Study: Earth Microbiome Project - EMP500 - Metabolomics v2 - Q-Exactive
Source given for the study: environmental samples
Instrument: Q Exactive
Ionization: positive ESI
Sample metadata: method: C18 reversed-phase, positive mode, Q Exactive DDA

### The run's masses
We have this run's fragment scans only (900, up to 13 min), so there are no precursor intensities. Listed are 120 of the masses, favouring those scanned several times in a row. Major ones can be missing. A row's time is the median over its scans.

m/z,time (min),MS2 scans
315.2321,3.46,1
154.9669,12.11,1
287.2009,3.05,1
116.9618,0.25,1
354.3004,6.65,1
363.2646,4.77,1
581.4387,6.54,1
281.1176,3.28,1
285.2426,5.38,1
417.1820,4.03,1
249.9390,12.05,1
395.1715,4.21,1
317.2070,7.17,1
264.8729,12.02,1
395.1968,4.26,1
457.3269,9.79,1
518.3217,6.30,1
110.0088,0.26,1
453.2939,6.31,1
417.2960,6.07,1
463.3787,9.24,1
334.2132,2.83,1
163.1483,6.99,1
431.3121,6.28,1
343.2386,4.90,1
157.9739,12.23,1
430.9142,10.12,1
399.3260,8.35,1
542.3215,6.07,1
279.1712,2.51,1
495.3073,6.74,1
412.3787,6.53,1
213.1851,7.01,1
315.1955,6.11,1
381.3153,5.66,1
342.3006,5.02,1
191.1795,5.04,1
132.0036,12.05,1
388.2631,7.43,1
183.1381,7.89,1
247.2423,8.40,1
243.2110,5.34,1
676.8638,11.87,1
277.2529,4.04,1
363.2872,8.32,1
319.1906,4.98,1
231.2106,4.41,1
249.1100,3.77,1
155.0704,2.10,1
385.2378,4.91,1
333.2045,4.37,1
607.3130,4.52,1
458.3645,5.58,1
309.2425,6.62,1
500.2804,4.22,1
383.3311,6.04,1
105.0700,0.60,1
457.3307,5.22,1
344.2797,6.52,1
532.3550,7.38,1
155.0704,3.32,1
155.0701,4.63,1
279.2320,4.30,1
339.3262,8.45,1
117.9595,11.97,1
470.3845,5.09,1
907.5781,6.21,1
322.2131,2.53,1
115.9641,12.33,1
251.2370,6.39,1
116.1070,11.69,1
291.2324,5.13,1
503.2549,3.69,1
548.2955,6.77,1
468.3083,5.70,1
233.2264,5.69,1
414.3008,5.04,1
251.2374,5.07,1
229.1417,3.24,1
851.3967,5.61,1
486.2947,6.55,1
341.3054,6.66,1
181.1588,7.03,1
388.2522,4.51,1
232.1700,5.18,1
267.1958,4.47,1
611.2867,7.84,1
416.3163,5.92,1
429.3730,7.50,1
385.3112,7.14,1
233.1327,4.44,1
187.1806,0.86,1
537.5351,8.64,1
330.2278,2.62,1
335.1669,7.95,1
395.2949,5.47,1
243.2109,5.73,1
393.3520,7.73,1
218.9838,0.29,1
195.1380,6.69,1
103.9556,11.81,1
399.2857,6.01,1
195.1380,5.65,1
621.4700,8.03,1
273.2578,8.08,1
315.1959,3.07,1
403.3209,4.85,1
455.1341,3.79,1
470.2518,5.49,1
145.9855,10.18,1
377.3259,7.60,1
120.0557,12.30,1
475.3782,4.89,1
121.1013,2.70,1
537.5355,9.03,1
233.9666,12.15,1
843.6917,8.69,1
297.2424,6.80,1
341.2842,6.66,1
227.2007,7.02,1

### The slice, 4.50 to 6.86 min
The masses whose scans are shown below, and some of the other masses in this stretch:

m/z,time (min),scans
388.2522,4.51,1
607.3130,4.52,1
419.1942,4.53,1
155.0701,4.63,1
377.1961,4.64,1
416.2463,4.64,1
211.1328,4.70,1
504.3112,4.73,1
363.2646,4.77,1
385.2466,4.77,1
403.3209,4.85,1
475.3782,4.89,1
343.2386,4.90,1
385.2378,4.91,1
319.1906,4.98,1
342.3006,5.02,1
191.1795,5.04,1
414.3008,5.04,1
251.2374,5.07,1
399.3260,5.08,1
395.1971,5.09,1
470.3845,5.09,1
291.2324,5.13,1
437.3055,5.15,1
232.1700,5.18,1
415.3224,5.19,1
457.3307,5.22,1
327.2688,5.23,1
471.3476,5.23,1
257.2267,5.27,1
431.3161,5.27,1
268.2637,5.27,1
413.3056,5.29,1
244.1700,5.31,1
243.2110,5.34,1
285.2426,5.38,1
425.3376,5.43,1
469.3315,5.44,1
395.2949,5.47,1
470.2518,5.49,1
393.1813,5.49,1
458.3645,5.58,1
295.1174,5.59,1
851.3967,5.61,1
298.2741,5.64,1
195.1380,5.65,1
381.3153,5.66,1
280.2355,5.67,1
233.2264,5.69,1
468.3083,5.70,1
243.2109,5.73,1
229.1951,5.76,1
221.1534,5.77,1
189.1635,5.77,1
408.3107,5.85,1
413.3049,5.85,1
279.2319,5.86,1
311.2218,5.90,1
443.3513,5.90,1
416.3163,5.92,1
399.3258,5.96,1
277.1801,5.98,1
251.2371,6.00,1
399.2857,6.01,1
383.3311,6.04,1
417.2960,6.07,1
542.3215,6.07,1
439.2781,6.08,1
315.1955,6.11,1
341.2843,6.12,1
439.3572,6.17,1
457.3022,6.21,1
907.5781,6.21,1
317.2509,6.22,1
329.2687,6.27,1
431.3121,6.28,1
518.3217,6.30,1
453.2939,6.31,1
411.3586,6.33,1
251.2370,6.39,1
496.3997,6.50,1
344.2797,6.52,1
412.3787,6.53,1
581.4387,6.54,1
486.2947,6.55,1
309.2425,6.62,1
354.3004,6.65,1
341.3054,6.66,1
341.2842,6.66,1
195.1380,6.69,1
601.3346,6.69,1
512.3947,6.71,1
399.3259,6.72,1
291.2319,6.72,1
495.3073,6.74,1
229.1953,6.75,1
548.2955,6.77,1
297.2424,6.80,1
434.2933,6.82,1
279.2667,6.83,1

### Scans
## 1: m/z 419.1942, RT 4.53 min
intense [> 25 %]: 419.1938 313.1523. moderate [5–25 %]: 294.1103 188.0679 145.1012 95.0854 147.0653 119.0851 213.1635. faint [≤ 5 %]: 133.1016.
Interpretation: Best ion formula, uncertain: C23H28N2NaO4+. Confidence 0.64.
Peaks:
- m/z 95.0854 C7H11+
- m/z 119.0851 C9H11+
- m/z 133.1016 C10H13+
- m/z 145.1012 C11H13+
- m/z 147.0653 C6H11O4+
- m/z 188.0679 C9H11NNaO2+
- m/z 213.1635 C16H21+
- m/z 294.1103 C16H17NNaO3+
- m/z 313.1523 C16H22N2NaO3+
- m/z 419.1938 C23H28N2NaO4+ (precursor)

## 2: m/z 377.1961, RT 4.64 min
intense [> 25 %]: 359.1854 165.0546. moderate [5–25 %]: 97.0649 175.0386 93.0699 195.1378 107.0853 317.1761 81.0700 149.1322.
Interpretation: Ion C21H29O6+, likely [M+H]+ of C21H28O6; structure open. Confidence 0.82.
Peaks:
- m/z 81.0700 C6H9+
- m/z 93.0699 C7H9+
- m/z 97.0649 C6H9O+
- m/z 107.0853 C8H11+
- m/z 149.1322 C11H17+
- m/z 165.0546 C9H9O3+
- m/z 175.0386 C10H7O3+
- m/z 195.1378 C12H19O2+
- m/z 359.1854 C21H27O5+ (loss of H2O)

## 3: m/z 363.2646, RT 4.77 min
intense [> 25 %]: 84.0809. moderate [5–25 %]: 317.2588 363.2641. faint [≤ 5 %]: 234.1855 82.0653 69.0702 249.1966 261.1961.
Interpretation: Ion formula C21H35N2O3+; adduct and structure open. Confidence 1.00.
Peaks:
- m/z 84.0809 C5H10N+
- m/z 317.2588 C20H33N2O+ (loss of CH2O2)
- m/z 363.2641 C21H35N2O3+ (precursor)

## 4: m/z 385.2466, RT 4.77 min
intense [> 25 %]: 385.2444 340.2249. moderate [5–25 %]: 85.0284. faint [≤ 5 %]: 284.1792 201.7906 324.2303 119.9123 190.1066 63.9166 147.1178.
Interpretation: Ion formula C21H34N2NaO3+; adduct and structure open. Another ion of the same compound would help confirm this. Confidence 0.98.
Peaks:
- m/z 85.0284 C4H5O2+
- m/z 147.1178 C11H15+
- m/z 324.2303 C20H31NNaO+ (loss of CH3NO2)
- m/z 340.2249 C20H31NNaO2+ (loss of CH3NO)
- m/z 385.2444 C21H34N2NaO3+ (precursor)

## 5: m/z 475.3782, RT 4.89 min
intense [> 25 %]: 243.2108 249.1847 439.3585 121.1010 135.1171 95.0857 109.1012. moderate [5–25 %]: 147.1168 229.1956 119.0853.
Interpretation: Ion formula C30H51O4+; adduct and structure open. Confidence 0.99.
Peaks:
- m/z 95.0857 C7H11+
- m/z 109.1012 C8H13+
- m/z 119.0853 C9H11+
- m/z 135.1171 C10H15+
- m/z 147.1168 C11H15+
- m/z 229.1956 C17H25+
- m/z 243.2108 C18H27+
- m/z 249.1847 C16H25O2+
- m/z 439.3585 C30H47O2+ (loss of 2 H2O)

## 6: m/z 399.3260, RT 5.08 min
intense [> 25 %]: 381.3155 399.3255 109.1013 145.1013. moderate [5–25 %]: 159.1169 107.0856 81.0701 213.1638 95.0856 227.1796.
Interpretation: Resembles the [M+H]+ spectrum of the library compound (CC(C)CCCC(C)C1CCC2C3CC4OC45CC(O)CCC5(C)C3CCC12C, m/z 403.3571); the precursor differs by -H4. Formula C27H42O2, [M+H]+. Most simply four fewer hydrogens (two more double bonds or rings), position undetermined. The link is tentative.
Peaks:
- m/z 81.0701 C6H9+
- m/z 95.0856 C7H11+
- m/z 107.0856 C8H11+
- m/z 109.1013 C8H13+
- m/z 145.1013 C11H13+
- m/z 159.1169 C12H15+
- m/z 213.1638 C16H21+
- m/z 227.1796 C17H23+
- m/z 381.3155 C27H41O+ (loss of H2O)
- m/z 399.3255 C27H43O2+ (precursor)

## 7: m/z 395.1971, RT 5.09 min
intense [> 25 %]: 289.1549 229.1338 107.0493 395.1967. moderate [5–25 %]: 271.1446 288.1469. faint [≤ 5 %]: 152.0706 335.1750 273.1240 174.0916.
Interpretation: Ion C23H27N2O4+, likely [M+H]+ of C23H26N2O4; structure open. Confidence 0.97.
Peaks:
- m/z 107.0493 C7H7O+
- m/z 152.0706 C8H10NO2+
- m/z 229.1338 C14H17N2O+
- m/z 271.1446 C16H19N2O2+
- m/z 289.1549 C16H21N2O3+
- m/z 395.1967 C23H27N2O4+ (precursor)

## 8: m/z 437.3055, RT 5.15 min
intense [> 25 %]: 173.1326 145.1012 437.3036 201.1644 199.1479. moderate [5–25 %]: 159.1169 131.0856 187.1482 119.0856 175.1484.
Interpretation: Ion formula C29H41O3+; adduct and structure open. Confidence 1.00.
Peaks:
- m/z 119.0856 C9H11+
- m/z 131.0856 C10H11+
- m/z 145.1012 C11H13+
- m/z 159.1169 C12H15+
- m/z 173.1326 C13H17+
- m/z 175.1484 C13H19+
- m/z 187.1482 C14H19+
- m/z 199.1479 C15H19+
- m/z 201.1644 C15H21+
- m/z 437.3036 C29H41O3+ (precursor)

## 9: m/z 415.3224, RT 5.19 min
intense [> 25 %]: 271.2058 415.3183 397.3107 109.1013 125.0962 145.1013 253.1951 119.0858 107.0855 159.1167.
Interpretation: Level 3: related to the [M+H]+ ion of 24-oxocholesterol (LMST01010133), CC(C)C(=O)CCC(C)C1CCC2C3CC=C4CC(O)CCC4(C)C3CCC12C, with +O -H2 (+13.9793 Da). So [M+H]+ of C27H42O3. Treat the relationship as a lead only.
Peaks:
- m/z 107.0855 C8H11+
- m/z 109.1013 C8H13+
- m/z 119.0858 C9H11+
- m/z 125.0962 C8H13O+
- m/z 145.1013 C11H13+
- m/z 159.1167 C12H15+
- m/z 253.1951 C19H25+
- m/z 271.2058 C19H27O+
- m/z 397.3107 C27H41O2+ (loss of H2O)
- m/z 415.3183 C27H43O3+ (precursor)

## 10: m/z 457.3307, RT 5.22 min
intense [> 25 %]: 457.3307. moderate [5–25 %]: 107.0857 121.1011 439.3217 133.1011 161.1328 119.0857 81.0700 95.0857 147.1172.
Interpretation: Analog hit: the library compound | CC(=CCCC(C)C1CCC2(C)C3=CCC4C(C)(C)C(=O)CCC4(C)C3CCC12C)C(=O)O | [M+H]+ | delta +1.9793 | +O -CH2. Formula C29H44O4, [M+H]+. The scaffold is a hypothesis.
Peaks:
- m/z 81.0700 C6H9+
- m/z 95.0857 C7H11+
- m/z 107.0857 C8H11+
- m/z 119.0857 C9H11+
- m/z 133.1011 C10H13+
- m/z 147.1172 C11H15+
- m/z 161.1328 C12H17+
- m/z 439.3217 C29H43O3+ (loss of H2O)
- m/z 457.3307 C29H45O4+ (precursor)

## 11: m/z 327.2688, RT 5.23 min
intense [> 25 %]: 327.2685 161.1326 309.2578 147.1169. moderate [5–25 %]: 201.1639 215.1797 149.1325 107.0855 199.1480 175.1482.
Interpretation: Ion formula C23H35O+; adduct and structure open. Confidence 1.00. Likely class: Steroids and steroid derivatives.
Peaks:
- m/z 107.0855 C8H11+
- m/z 147.1169 C11H15+
- m/z 149.1325 C11H17+
- m/z 161.1326 C12H17+
- m/z 175.1482 C13H19+
- m/z 199.1480 C15H19+
- m/z 201.1639 C15H21+
- m/z 215.1797 C16H23+
- m/z 309.2578 C23H33+ (loss of H2O)
- m/z 327.2685 C23H35O+ (precursor)
Possible structures for C23H34O [M+H]+ (probability):
- 0.07 C=C1C=CCC23CCC4C(CCC5CC(O)CCC54C)C2CCC13
- 0.06 C#CC(C)C1CCC2C3CC=C4CC(O)CCC4(C)C3CCC12C
- 0.03 CC1CC(O)CC2CCC3=C4CCC5CCCCC5C4=CCC3C12
- 0.84 other

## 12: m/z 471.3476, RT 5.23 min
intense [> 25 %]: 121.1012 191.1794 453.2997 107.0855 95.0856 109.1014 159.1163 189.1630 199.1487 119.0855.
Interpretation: Ion C30H47O4+, likely [M+H]+ of C30H46O4; structure open. Confidence 0.92. Likely class: Prenol lipids.
Peaks:
- m/z 95.0856 C7H11+
- m/z 107.0855 C8H11+
- m/z 109.1014 C8H13+
- m/z 119.0855 C9H11+
- m/z 159.1163 C12H15+
- m/z 189.1630 C14H21+
- m/z 191.1794 C14H23+
- m/z 199.1487 C15H19+
Possible structures for C30H46O4 [M+H]+ (probability):
- 0.06 CC1(C)CC2=C3CCC4C5(C)CCC(O)C(C)(C)C5CCC4(C)C3(C)CC(O)C23CC1OC3=O
- 0.05 CC1(C)CC2C(=O)OC3C(O)C2C(C1)C1=CCC2C4(C)CCC(O)C(C)(C)C4CCC2(C)C13C
- 0.05 CC1(CO)CC2C3=CCC4C5(C)CCC(O)C(C)(C)C5CCC4(C)C3(C)CCC23CC1OC3=O
- 0.05 CC1(C)CCC23C(=O)OC(C2O)C2(C)C(=CCC4C5(C)CCC(O)C(C)(C)C5CCC42C)C3C1
- 0.04 CC12CC3C4=CCC5C6(C)CCC(O)C(C)(C)C6CCC5(C)C4(C)CCC3(C)C(O)C1OC2=O
- 0.75 other

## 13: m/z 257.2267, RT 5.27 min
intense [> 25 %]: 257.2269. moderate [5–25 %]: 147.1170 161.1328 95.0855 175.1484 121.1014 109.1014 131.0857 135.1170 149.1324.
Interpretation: Ion formula C19H29+; adduct and structure open. Confidence 1.00.
Peaks:
- m/z 95.0855 C7H11+
- m/z 109.1014 C8H13+
- m/z 131.0857 C10H11+
- m/z 135.1170 C10H15+
- m/z 147.1170 C11H15+
- m/z 149.1324 C11H17+
- m/z 161.1328 C12H17+ (loss of C7H12)
- m/z 175.1484 C13H19+ (loss of C6H10)
- m/z 257.2269 C19H29+ (precursor)
Possible structures (probability):
- 0.12 Androstane-3,17-diol, CC12CCC3C(CCC4CC(O)CCC43C)C1CCC2O as [M+H-2H2O]+
- 0.09 CC12CCCC1C1CC=C3CC(O)CCC3(C)C1CC2 as [M+H-H2O]+
- 0.09 CC12CCCC=C1CCC1C2CCC2(C)C(O)CCC12 as [M+H-H2O]+
- 0.70 other

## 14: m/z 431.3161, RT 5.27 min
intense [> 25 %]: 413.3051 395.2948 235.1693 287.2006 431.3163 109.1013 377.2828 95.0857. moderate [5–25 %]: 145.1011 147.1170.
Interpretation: Ion formula C27H43O4+; adduct and structure open. Confidence 1.00. Likely class: Steroids and steroid derivatives.
Peaks:
- m/z 95.0857 C7H11+
- m/z 109.1013 C8H13+
- m/z 145.1011 C11H13+
- m/z 147.1170 C11H15+
- m/z 235.1693 C15H23O2+
- m/z 287.2006 C19H27O2+
- m/z 395.2948 C27H39O2+ (loss of 2 H2O)
- m/z 413.3051 C27H41O3+ (loss of H2O)
- m/z 431.3163 C27H43O4+ (precursor)

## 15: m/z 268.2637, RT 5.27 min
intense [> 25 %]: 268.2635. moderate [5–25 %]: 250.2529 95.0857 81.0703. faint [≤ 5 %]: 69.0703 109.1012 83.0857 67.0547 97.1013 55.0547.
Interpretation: Ion formula C17H34NO+; adduct and structure open. Confidence 1.00.
Peaks:
- m/z 55.0547 C4H7+
- m/z 67.0547 C5H7+
- m/z 69.0703 C5H9+
- m/z 81.0703 C6H9+
- m/z 83.0857 C6H11+
- m/z 95.0857 C7H11+
- m/z 97.1013 C7H13+
- m/z 109.1012 C8H13+
- m/z 250.2529 C17H32N+ (loss of H2O)
- m/z 268.2635 C17H34NO+ (precursor)

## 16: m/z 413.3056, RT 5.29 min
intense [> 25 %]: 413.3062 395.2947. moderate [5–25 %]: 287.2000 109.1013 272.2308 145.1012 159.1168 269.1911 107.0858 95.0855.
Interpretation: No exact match. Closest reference: trihydroxycholestanoic acid, CC(CCCC(C)C1CCC2C3C(O)CC4CC(O)CCC4(C)C3CC(O)C12C)C(=O)O ([M+H-2H2O]+ 415.3207), shifted by -2.0157 (-H2). Ion formula C27H41O3+. The formula is firmer than the structure.
Peaks:
- m/z 95.0855 C7H11+
- m/z 107.0858 C8H11+
- m/z 109.1013 C8H13+
- m/z 145.1012 C11H13+
- m/z 159.1168 C12H15+
- m/z 287.2000 C19H27O2+
- m/z 395.2947 C27H39O2+ (loss of H2O)
- m/z 413.3062 C27H41O3+ (precursor)

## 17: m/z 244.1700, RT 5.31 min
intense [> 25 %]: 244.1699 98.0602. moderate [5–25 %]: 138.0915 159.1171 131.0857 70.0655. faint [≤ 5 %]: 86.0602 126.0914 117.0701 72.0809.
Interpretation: Best ion formula, uncertain: C16H22NO+. Confidence 0.88.
Peaks:
- m/z 70.0655 C4H8N+
- m/z 86.0602 C4H8NO+
- m/z 98.0602 C5H8NO+
- m/z 126.0914 C7H12NO+
- m/z 131.0857 C10H11+
- m/z 138.0915 C8H12NO+
- m/z 159.1171 C12H15+ (loss of C4H7NO)
- m/z 244.1699 C16H22NO+ (precursor)

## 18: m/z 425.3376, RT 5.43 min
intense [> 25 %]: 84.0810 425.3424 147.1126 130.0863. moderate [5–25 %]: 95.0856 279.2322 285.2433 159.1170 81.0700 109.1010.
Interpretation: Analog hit: FA 18:3 amide of lysine | [M+H]+ | delta +18.0106 | +H2O. That gives C24H45N2O4+. The scaffold is a hypothesis.
Peaks:
- m/z 81.0700 C6H9+
- m/z 84.0810 C5H10N+
- m/z 95.0856 C7H11+
- m/z 109.1010 C8H13+
- m/z 130.0863 C6H12NO2+
- m/z 147.1126 C6H15N2O2+
- m/z 159.1170 C12H15+
- m/z 279.2322 C18H31O2+
- m/z 425.3424 C24H45N2O4+ (precursor)

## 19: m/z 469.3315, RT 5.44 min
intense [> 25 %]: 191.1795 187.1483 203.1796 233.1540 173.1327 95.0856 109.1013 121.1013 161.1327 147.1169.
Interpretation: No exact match. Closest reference: 3-O-acetyl-11-hydroxy-beta-boswellic acid, CC(=O)OC1CCC2(C)C(CCC3(C)C2C(O)C=C2C4C(C)C(C)CCC4(C)CCC23C)C1(C)C(=O)O ([M+H-H2O]+ 497.3625), shifted by -28.0313 (-C2H4). Ion formula C30H45O4+. Treat the relationship as a lead only.
Peaks:
- m/z 95.0856 C7H11+
- m/z 109.1013 C8H13+
- m/z 147.1169 C11H15+
- m/z 161.1327 C12H17+
- m/z 173.1327 C13H17+
- m/z 187.1483 C14H19+
- m/z 191.1795 C14H23+
- m/z 203.1796 C15H23+
- m/z 233.1540 C15H21O2+

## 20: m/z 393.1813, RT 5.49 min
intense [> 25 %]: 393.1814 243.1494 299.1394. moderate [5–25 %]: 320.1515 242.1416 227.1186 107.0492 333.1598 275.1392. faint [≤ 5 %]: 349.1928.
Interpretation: Ion formula C23H25N2O4+; adduct and structure open. Confidence 0.96.
Peaks:
- m/z 107.0492 C7H7O+
- m/z 227.1186 C14H15N2O+
- m/z 242.1416 C15H18N2O+•
- m/z 243.1494 C15H19N2O+
- m/z 275.1392 C15H19N2O3+
- m/z 299.1394 C17H19N2O3+ (loss of C6H6O)
- m/z 320.1515 C20H20N2O2+•
- m/z 333.1598 C21H21N2O2+ (loss of C2H4O2)
- m/z 393.1814 C23H25N2O4+ (precursor)

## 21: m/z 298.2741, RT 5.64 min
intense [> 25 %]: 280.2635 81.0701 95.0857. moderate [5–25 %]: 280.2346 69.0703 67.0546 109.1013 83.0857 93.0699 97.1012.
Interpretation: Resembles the [M+H]+ spectrum of SPB 17:1;O2 (m/z 286.2741); the precursor differs by +C. Ion C18H36NO2+, neutral C18H35NO2. The link is tentative.
Peaks:
- m/z 67.0546 C5H7+
- m/z 69.0703 C5H9+
- m/z 81.0701 C6H9+
- m/z 83.0857 C6H11+
- m/z 93.0699 C7H9+
- m/z 95.0857 C7H11+
- m/z 97.1012 C7H13+
- m/z 109.1013 C8H13+
- m/z 280.2635 C18H34NO+ (loss of H2O)

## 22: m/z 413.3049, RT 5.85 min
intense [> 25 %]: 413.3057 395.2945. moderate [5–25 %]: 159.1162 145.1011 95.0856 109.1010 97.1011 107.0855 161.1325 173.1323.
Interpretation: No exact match. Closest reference: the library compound, CC(CCCC(CO)C(=O)O)C1CCC2C3C(O)CC4CC(O)CCC4(C)C3CC(O)C12C ([M+H-2H2O]+ 431.3156), shifted by -18.0106 (-H2O). That gives C27H41O3+. The scaffold is a hypothesis.
Peaks:
- m/z 95.0856 C7H11+
- m/z 107.0855 C8H11+
- m/z 109.1010 C8H13+
- m/z 145.1011 C11H13+
- m/z 159.1162 C12H15+
- m/z 161.1325 C12H17+
- m/z 173.1323 C13H17+
- m/z 395.2945 C27H39O2+ (loss of H2O)
- m/z 413.3057 C27H41O3+ (precursor)

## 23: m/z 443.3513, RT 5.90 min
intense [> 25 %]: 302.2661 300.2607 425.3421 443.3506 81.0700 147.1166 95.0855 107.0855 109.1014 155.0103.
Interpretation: Best ion formula, uncertain: C29H47O3+. A better scan would help confirm this. Confidence 0.87.
Peaks:
- m/z 81.0700 C6H9+
- m/z 95.0855 C7H11+
- m/z 107.0855 C8H11+
- m/z 109.1014 C8H13+
- m/z 147.1166 C11H15+
- m/z 425.3421 C29H45O2+ (loss of H2O)
- m/z 443.3506 C29H47O3+ (precursor)

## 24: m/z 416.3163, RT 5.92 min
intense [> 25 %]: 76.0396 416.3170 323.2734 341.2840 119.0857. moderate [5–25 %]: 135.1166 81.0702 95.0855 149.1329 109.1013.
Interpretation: Neutral formula C26H43NO4 ([M+H-H2O]+); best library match Glycolithocholic acid, SMILES CC(CCC(=O)NCC(=O)O)C1CCC2C3CCC4CC(O)CCC4(C)C3CCC12C. Class: Lipids and lipid-like molecules > Steroids and steroid derivatives.
Peaks:
- m/z 76.0396 C2H6NO2+
- m/z 81.0702 C6H9+
- m/z 95.0855 C7H11+
- m/z 109.1013 C8H13+
- m/z 119.0857 C9H11+
- m/z 135.1166 C10H15+
- m/z 149.1329 C11H17+
- m/z 323.2734 C24H35+ (loss of C2H7NO3)
- m/z 341.2840 C24H37O+ (loss of C2H5NO2)
- m/z 416.3170 C26H42NO3+ (precursor)

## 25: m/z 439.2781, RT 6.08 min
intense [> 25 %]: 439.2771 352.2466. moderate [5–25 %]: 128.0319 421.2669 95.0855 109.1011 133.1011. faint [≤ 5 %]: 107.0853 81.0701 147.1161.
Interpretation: Ion C21H40N2NaO6+, likely [M+Na]+ of C21H40N2O6; structure open. Confidence 0.96. Likely class: Carboxylic acids and derivatives.
Peaks:
- m/z 81.0701 C6H9+
- m/z 95.0855 C7H11+
- m/z 107.0853 C8H11+
- m/z 109.1011 C8H13+
- m/z 128.0319 C3H7NNaO3+
- m/z 133.1011 C10H13+
- m/z 147.1161 C11H15+
- m/z 352.2466 C18H35NNaO4+ (loss of C3H5NO2)
- m/z 421.2669 C21H38N2NaO5+ (loss of H2O)
- m/z 439.2771 C21H40N2NaO6+ (precursor)
Possible structures for C21H40N2O6 [M+Na]+ (probability):
- 0.09 CCCCCCCCCCCCCC(O)CC(=O)NCC(=O)NC(CO)C(=O)O (in silico)
- 0.07 CC(C)CCCCCCCCCCC(O)CC(=O)NCC(=O)NC(CO)C(=O)O (in silico)
- 0.84 other

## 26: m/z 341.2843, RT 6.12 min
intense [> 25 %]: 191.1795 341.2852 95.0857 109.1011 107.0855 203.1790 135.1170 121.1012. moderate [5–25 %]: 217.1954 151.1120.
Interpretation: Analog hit: 17(21)-Hopen-6-one | CC(C)C1=C2CCC3(C)C(CCC4C5(C)CCCC(C)(C)C5C(=O)CC43C)C2(C)CC1 | [M+H]+ | delta -84.0939 | -C6H12. Ion C24H37O+, neutral C24H36O. The formula is firmer than the structure.
Peaks:
- m/z 95.0857 C7H11+
- m/z 107.0855 C8H11+
- m/z 109.1011 C8H13+
- m/z 135.1170 C10H15+
- m/z 151.1120 C10H15O+
- m/z 191.1795 C14H23+
- m/z 203.1790 C15H23+
- m/z 217.1954 C16H25+
- m/z 341.2852 C24H37O+ (precursor)

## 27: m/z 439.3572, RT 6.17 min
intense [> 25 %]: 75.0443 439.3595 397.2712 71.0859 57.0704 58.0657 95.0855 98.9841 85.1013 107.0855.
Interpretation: Ion formula C30H47O2+; adduct and structure open. Confidence 0.98.
Peaks:
- m/z 57.0704 C4H9+
- m/z 71.0859 C5H11+
- m/z 75.0443 C3H7O2+
- m/z 85.1013 C6H13+
- m/z 95.0855 C7H11+
- m/z 107.0855 C8H11+
- m/z 439.3595 C30H47O2+ (precursor)

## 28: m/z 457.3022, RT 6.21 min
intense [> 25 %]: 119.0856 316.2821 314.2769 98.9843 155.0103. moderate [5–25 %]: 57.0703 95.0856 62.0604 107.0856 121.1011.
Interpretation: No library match. No formula scored well. Losses from the precursor: C2H8NO4P to 316.2821. By mass alone: 119.0856 C9H11+, 107.0856 C8H11+, 95.0856 C7H11+, 62.0604 C2H8NO+, 57.0703 C4H9+.

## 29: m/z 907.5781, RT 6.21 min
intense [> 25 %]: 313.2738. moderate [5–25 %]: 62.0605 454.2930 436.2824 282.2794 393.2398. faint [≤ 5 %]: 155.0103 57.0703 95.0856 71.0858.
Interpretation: Ion formula C42H89N2O14P2+; adduct and structure open. Confidence 0.99. Likely class: Glycerophospholipids.
Peaks:
- m/z 62.0605 C2H8NO+
- m/z 282.2794 C18H36NO+
- m/z 313.2738 C19H37O3+
- m/z 436.2824 C21H43NO6P+
- m/z 454.2930 C21H45NO7P+

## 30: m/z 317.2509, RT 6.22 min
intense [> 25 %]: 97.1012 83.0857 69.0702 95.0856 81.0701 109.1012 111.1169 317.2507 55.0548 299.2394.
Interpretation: Best ion formula, uncertain: C18H37O2S+. Confidence 0.69.
Peaks:
- m/z 55.0548 C4H7+
- m/z 69.0702 C5H9+
- m/z 81.0701 C6H9+
- m/z 83.0857 C6H11+
- m/z 95.0856 C7H11+
- m/z 97.1012 C7H13+
- m/z 109.1012 C8H13+
- m/z 111.1169 C8H15+
- m/z 317.2507 C18H37O2S+ (precursor)
Possible structures for C18H36O2S [M+H]+ (probability):
- 0.15 17-methylsulfinylheptadecan-2-one, CC(=O)CCCCCCCCCCCCCCCS(C)=O
- 0.85 other

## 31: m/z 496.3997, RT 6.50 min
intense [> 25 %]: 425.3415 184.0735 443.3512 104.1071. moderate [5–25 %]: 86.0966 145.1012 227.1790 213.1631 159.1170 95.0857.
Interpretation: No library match. No formula scored well. By mass alone: 159.1170 C12H15+, 145.1012 C11H13+, 104.1071 C5H14NO+, 95.0857 C7H11+, 86.0966 C5H12N+. Possible markers: 104.1071 (choline).

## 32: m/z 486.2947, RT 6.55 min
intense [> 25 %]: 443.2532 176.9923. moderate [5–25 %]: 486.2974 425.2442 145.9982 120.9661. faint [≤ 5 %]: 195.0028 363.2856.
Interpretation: [M+Na]+ of LPE O-18:2, C23H46NO6P. Confidence 0.90.
Peaks:
- m/z 145.9982 C2H6NNaO3P+
- m/z 176.9923 C3H7NaO5P+
- m/z 195.0028 C3H9NaO6P+
- m/z 425.2442 C21H39NaO5P+ (loss of C2H7NO)
- m/z 443.2532 C21H41NaO6P+ (loss of C2H5N)
- m/z 486.2974 C23H46NNaO6P+ (precursor)

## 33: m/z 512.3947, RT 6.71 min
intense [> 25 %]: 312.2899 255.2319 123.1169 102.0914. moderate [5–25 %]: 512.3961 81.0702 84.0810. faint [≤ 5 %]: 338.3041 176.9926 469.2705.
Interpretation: Best ion formula, uncertain: C29H54NO6+. Confidence 0.77.
Peaks:
- m/z 81.0702 C6H9+
- m/z 84.0810 C5H10N+
- m/z 102.0914 C5H12NO+
- m/z 123.1169 C9H15+
- m/z 255.2319 C16H31O2+
- m/z 312.2899 C19H38NO2+
- m/z 512.3961 C29H54NO6+ (precursor)

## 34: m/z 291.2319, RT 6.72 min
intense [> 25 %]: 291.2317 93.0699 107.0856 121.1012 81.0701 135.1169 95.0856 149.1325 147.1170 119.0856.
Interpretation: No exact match. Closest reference: FA 18:4 ([M+H]+ 277.2162), shifted by +14.0157 (+CH2). That gives C19H30O2 ([M+H]+). Likely change: one more CH2 (methylated form or homolog). The link is tentative.
Peaks:
- m/z 81.0701 C6H9+
- m/z 93.0699 C7H9+
- m/z 95.0856 C7H11+
- m/z 107.0856 C8H11+
- m/z 119.0856 C9H11+
- m/z 135.1169 C10H15+
- m/z 147.1170 C11H15+
- m/z 149.1325 C11H17+
- m/z 291.2317 C19H31O2+ (precursor)

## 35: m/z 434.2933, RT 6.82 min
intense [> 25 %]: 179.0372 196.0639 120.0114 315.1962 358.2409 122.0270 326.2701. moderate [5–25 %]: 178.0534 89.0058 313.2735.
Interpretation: Ion C22H44NO5S+, likely [M+H]+ of C22H43NO5S; structure open. Confidence 0.97. Likely class: Carboxylic acids and derivatives.
Peaks:
- m/z 89.0058 C3H5OS+
- m/z 120.0114 C3H6NO2S+
- m/z 122.0270 C3H8NO2S+
- m/z 178.0534 C6H12NO3S+
- m/z 179.0372 C6H11O4S+
- m/z 196.0639 C6H14NO4S+
- m/z 313.2735 C19H37O3+
- m/z 326.2701 C19H36NO3+
- m/z 358.2409 C19H36NO3S+ (loss of C3H8O2)
Possible structures for C22H43NO5S [M+H]+ (probability):
- 0.50 CCCCCCCCCCCCCCCC(=O)NC(CSCC(O)CO)C(=O)O
- 0.09 CCCCCCCCCCCCCCCC(=O)NC(CSC(CO)CO)C(=O)O
- 0.41 other

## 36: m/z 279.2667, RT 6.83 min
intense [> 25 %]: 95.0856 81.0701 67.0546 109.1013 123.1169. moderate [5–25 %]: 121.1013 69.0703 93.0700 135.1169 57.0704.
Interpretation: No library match. No formula scored well. By mass alone: 135.1169 C10H15+, 123.1169 C9H15+, 109.1013 C8H13+, 95.0856 C7H11+, 93.0700 C7H9+, 81.0701 C6H9+, 69.0703 C5H9+, 67.0546 C5H7+, 57.0704 C4H9+.

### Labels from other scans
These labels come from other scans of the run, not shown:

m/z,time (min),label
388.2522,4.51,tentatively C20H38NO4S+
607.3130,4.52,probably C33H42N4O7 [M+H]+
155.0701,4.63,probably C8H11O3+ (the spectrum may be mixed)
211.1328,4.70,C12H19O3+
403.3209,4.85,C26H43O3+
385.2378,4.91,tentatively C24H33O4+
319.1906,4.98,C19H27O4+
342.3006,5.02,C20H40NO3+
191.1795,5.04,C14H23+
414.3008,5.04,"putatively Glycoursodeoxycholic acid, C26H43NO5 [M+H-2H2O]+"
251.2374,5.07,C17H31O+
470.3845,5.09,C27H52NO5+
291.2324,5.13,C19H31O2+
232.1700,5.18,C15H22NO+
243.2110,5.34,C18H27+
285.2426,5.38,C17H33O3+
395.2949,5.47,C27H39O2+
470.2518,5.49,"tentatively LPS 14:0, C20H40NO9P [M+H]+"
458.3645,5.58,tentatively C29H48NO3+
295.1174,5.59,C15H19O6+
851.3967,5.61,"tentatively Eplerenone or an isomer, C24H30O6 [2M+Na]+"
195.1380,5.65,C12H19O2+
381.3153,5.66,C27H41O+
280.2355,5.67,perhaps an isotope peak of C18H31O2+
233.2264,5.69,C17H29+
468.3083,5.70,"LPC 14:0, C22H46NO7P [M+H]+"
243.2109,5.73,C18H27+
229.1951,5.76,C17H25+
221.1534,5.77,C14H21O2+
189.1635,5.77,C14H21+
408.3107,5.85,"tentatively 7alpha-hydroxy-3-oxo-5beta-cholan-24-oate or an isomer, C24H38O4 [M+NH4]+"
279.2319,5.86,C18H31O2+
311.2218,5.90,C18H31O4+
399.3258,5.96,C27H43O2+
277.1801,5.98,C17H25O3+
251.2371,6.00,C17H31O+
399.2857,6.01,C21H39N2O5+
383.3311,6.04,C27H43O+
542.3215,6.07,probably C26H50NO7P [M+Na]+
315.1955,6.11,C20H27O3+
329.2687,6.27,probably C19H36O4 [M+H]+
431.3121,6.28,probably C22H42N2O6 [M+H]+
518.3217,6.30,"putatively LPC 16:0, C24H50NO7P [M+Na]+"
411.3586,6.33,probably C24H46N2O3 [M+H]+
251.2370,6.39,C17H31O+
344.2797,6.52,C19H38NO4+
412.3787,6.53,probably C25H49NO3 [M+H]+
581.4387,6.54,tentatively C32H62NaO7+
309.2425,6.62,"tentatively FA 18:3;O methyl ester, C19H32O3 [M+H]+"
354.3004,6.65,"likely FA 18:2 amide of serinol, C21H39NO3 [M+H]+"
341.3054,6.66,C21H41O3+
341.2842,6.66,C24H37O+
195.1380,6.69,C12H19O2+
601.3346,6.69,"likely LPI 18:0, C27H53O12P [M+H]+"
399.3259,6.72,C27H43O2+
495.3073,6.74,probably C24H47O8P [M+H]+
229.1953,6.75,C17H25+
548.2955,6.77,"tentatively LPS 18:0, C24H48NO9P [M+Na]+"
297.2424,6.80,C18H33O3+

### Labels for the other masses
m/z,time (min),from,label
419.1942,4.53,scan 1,tentatively C23H28N2NaO4+
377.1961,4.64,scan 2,probably C21H28O6 [M+H]+
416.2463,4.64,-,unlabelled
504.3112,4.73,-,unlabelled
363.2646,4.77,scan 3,C21H35N2O3+
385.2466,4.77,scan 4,probably C21H34N2NaO3+
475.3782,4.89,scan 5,C30H51O4+
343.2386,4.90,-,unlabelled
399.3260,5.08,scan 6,probably C27H42O2 [M+H]+
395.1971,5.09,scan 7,probably C23H26N2O4 [M+H]+
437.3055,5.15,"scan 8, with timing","C29H41O3+, though it may just be [M+Na]+ of the molecule that gives 415.3224 (C27H42O3)"
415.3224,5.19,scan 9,probably C27H42O3 [M+H]+
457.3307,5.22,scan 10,probably C29H44O4 [M+H]+
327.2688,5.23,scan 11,C23H35O+
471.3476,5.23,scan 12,probably C30H46O4 [M+H]+
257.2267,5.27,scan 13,C19H29+
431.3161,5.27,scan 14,C27H43O4+
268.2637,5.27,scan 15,C17H34NO+
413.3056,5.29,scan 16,C27H41O3+
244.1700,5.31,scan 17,tentatively C16H22NO+
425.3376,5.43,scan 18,C24H45N2O4+
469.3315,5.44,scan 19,C30H45O4+
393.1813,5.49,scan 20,C23H25N2O4+
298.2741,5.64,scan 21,probably C18H35NO2 [M+H]+
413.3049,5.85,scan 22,C27H41O3+
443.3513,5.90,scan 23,tentatively C29H47O3+
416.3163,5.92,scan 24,"putatively Glycolithocholic acid, C26H43NO4 [M+H-H2O]+"
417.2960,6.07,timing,probably [M+H]+ of the molecule that gives 439.2781 (C21H40N2O6)
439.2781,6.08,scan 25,probably C21H40N2O6 [M+Na]+
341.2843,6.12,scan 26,probably C24H36O [M+H]+
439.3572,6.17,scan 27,C30H47O2+
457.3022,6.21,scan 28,unlabelled
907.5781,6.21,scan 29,C42H89N2O14P2+
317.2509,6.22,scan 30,tentatively C18H37O2S+
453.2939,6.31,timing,probably [M+Na]+ of the molecule that gives 431.3121 (C22H42N2O6)
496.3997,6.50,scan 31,unlabelled
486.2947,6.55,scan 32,"LPE O-18:2, C23H46NO6P [M+Na]+"
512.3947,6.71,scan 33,tentatively C29H54NO6+
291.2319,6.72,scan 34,probably C19H30O2 [M+H]+
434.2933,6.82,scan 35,probably C22H43NO5S [M+H]+
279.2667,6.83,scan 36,unlabelled

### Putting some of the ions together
- At 6.08 min, 2 masses probably come from one molecule, C21H40N2O6: 439.2781 [M+Na]+ and 417.2960 [M+H]+.
- At 6.28 min, 2 masses probably come from one molecule, C22H42N2O6: 431.3121 [M+H]+ and 453.2939 [M+Na]+.